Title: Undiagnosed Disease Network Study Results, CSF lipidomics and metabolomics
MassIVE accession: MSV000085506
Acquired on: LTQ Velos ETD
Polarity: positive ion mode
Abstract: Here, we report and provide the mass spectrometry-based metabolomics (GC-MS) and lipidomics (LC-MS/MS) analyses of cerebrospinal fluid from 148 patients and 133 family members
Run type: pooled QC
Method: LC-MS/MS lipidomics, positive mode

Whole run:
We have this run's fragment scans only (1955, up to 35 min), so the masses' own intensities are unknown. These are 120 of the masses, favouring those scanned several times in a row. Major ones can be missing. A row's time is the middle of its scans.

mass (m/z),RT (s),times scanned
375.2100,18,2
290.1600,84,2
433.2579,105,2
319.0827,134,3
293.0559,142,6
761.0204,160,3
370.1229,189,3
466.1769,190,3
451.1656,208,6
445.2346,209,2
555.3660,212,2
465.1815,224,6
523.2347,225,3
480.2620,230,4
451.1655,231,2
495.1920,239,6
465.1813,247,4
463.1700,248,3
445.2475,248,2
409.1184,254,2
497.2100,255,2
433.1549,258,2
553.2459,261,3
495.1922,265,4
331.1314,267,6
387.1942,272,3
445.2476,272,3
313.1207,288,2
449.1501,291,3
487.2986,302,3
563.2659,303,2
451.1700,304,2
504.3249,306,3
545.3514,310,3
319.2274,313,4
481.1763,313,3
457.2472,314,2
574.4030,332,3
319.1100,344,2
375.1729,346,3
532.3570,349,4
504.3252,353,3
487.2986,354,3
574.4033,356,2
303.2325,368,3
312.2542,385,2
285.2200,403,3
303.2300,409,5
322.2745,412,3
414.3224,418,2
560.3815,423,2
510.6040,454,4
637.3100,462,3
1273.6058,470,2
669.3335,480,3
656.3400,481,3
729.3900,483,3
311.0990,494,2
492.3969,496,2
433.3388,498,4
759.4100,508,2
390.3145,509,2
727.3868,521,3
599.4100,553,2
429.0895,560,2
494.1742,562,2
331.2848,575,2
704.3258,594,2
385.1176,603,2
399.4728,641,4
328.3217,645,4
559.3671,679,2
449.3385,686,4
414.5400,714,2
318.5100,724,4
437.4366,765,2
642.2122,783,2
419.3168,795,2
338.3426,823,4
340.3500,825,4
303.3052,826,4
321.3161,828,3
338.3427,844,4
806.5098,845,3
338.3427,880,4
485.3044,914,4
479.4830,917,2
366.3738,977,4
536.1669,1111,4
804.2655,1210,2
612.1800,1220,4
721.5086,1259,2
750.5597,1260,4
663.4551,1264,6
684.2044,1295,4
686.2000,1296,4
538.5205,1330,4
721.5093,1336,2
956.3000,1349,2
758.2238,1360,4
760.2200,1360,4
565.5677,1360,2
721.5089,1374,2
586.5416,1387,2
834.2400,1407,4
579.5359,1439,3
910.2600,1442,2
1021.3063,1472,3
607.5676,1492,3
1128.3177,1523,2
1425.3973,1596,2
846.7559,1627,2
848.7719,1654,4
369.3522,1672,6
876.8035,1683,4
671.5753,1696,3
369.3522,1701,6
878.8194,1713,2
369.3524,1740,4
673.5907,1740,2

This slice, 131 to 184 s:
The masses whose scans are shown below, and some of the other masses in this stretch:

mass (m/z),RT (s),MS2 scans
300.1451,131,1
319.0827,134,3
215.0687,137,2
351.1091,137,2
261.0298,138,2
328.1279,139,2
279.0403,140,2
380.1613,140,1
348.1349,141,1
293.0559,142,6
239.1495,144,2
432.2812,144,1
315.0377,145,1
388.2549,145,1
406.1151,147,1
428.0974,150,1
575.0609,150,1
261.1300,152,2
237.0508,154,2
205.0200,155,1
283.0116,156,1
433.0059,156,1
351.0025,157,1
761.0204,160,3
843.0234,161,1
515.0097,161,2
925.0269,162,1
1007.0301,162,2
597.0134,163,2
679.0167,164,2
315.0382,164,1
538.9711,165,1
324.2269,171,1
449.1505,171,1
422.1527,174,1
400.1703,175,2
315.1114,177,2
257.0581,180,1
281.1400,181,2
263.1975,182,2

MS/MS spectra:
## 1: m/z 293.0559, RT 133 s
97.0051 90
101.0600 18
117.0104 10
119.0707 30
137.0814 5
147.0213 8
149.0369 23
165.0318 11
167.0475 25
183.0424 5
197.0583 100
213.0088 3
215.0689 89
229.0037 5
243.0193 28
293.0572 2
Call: By mass alone: 119.0707 C5H11O3+, 101.0600 C5H9O2+. Tentative formulas, best first: C7H19O8P2+ 0.40. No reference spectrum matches.

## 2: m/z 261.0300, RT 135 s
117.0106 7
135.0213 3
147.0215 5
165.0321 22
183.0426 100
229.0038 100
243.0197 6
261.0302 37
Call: Likely metal adduct ion.

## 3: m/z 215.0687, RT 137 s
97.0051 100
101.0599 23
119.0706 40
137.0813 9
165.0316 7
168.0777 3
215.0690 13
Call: Best ion formula, uncertain: C6H16O6P+. Class: Organic phosphonic acids and derivatives.
Peaks: m/z 97.0051 CH6O3P+; m/z 101.0599 C5H9O2+; m/z 119.0706 C5H11O3+ (CH5O3P lost); m/z 165.0316 C5H10O4P+; m/z 215.0690 C6H16O6P+ precursor

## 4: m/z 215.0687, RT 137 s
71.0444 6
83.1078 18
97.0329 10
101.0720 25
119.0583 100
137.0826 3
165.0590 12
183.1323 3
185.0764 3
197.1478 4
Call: Best ion formula, uncertain: C11H12NaO3+. A better scan would help confirm this. Some main peaks are unassigned, so the spectrum may be mixed.

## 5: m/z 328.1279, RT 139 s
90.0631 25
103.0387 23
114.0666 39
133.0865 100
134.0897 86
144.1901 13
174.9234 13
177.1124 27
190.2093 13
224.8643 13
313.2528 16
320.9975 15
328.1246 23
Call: By mass alone: 133.0865 C6H13O3+, 114.0666 C4H8N3O+. Possible markers: 133.0865 (polyethylene glycol unit). No formula scored well. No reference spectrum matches.

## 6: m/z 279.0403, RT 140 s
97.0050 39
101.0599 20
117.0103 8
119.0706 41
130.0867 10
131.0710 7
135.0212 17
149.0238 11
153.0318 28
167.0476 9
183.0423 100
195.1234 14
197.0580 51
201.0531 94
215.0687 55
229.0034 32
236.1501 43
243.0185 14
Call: Losses from the precursor: 2 H2O to 243.0185. By mass alone: 131.0710 C6H11O3+, 119.0706 C5H11O3+. Tentative formulas, best first: C6H17O8P2+ 0.46. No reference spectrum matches.

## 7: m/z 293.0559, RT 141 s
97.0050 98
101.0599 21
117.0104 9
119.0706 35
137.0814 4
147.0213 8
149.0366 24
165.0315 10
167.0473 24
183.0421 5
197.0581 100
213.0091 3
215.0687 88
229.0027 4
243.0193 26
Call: By mass alone: 119.0706 C5H11O3+, 101.0599 C5H9O2+. Tentative formulas, best first: C7H19O8P2+ 0.31; C12H15NaO5P+ 0.08. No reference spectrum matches.

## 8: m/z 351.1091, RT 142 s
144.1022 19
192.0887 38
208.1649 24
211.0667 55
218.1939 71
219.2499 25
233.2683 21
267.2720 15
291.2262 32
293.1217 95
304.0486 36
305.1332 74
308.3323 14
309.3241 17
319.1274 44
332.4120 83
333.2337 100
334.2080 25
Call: By mass alone: 144.1022 C7H14NO2+. No formula scored well. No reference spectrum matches.

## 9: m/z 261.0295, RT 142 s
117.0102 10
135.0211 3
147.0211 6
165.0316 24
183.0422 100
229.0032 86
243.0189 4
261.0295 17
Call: Likely metal adduct ion.

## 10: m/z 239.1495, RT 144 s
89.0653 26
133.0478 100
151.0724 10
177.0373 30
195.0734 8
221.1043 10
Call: Ion formula C10H23O6+; adduct and structure open. A better scan would help confirm this. Some main peaks are unassigned, so the spectrum may be mixed.

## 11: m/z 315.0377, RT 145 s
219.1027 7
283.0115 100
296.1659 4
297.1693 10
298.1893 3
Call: Losses from the precursor: CH4O to 283.0115. Tentative formulas, best first: C14H11N4OS2+ 0.13. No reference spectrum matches.

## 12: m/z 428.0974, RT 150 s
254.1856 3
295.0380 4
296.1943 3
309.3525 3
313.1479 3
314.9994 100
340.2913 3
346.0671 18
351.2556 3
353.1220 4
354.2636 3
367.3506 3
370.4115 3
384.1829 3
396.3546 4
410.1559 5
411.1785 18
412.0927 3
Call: Best ion formula, uncertain: C21H23BrN3O2+. A better scan would help confirm this.

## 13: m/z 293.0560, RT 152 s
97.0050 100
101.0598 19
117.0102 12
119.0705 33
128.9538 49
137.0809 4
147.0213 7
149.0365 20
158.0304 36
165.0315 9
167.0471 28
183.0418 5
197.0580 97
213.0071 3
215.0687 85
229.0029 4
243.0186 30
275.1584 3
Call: By mass alone: 101.0598 C5H9O2+. Tentative formulas, best first: C7H19O8P2+ 0.10. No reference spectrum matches.

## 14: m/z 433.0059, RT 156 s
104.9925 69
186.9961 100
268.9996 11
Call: Reads as salt cluster ion (C10H15O10Na6+).

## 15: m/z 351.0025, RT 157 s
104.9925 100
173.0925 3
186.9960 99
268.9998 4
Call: Reads as salt cluster ion (C8H12O8Na5+).

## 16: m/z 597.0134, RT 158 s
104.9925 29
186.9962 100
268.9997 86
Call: Reads as salt cluster ion (C14H21O14Na8+).

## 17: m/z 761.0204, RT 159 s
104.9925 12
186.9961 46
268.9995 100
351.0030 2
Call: Reads as salt cluster ion (C18H27O18Na10+).

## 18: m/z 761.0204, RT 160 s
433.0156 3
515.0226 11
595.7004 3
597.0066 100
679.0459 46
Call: Reads as salt cluster ion (C18H27O18Na10+). A better scan would help confirm this.

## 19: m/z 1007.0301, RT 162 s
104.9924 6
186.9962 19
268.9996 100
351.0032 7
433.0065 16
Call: Reads as salt cluster ion (C24H36O24Na13+).

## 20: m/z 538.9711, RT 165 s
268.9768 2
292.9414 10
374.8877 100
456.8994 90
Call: Likely inorganic or metal-containing ion. A better scan would help confirm this.

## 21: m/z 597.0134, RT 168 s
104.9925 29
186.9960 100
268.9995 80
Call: Reads as salt cluster ion (C14H21O14Na8+).

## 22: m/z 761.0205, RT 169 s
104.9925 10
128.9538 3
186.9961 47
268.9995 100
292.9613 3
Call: Reads as salt cluster ion (C18H27O18Na10+).

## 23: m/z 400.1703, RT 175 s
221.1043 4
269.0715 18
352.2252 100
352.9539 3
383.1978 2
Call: Ion formula C21H26N3O3S+; adduct and structure open. A better scan would help confirm this.

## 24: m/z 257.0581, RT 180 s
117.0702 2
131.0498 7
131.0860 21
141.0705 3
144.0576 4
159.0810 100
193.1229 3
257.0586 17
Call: Losses from the precursor: H3PO4 to 159.0810. Tentative formulas, best first: C11H14O5P+ 0.52; C12H14ClO4+ 0.37; C13H14KO3+ 0.10. If right, neutral C11H13O5P, [M+H]+. If C11H14O5P+: assigned ions: 159.0810 C11H11O+, 131.0860 C10H11+, 131.0498 C9H7O+. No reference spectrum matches.

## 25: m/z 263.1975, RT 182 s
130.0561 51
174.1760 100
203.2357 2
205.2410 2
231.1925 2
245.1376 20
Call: Ion formula C12H27N2O4+; adduct and structure open. A better scan would help confirm this. Some main peaks are unassigned, so the spectrum may be mixed.

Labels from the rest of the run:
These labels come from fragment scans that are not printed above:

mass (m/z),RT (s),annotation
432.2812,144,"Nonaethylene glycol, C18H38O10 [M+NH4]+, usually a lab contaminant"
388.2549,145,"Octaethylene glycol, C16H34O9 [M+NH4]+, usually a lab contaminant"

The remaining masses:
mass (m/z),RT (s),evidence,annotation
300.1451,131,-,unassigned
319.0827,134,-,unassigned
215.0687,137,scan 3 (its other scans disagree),tentatively C6H16O6P+
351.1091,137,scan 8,unassigned
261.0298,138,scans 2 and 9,probably a metal adduct ion
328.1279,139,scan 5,unassigned
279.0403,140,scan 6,unassigned
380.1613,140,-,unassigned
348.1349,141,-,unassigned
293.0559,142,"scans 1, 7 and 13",unassigned
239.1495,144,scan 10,probably C10H23O6+ (the spectrum may be mixed)
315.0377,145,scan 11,unassigned
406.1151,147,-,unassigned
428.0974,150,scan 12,tentatively C21H23BrN3O2+
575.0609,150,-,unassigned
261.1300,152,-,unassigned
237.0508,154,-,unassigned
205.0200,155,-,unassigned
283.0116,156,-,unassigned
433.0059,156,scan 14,probably a salt cluster ion
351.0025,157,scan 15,probably a salt cluster ion
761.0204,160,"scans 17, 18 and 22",probably a salt cluster ion
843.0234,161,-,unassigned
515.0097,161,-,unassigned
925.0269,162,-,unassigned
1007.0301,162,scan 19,probably a salt cluster ion
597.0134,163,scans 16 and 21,probably a salt cluster ion
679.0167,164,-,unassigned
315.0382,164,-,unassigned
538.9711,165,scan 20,probably an inorganic or metal-containing ion
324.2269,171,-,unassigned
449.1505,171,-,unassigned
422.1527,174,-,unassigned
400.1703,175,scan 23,probably C21H26N3O3S+
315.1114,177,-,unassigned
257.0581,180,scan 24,unassigned
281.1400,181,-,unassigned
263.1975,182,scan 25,probably C12H27N2O4+ (the spectrum may be mixed)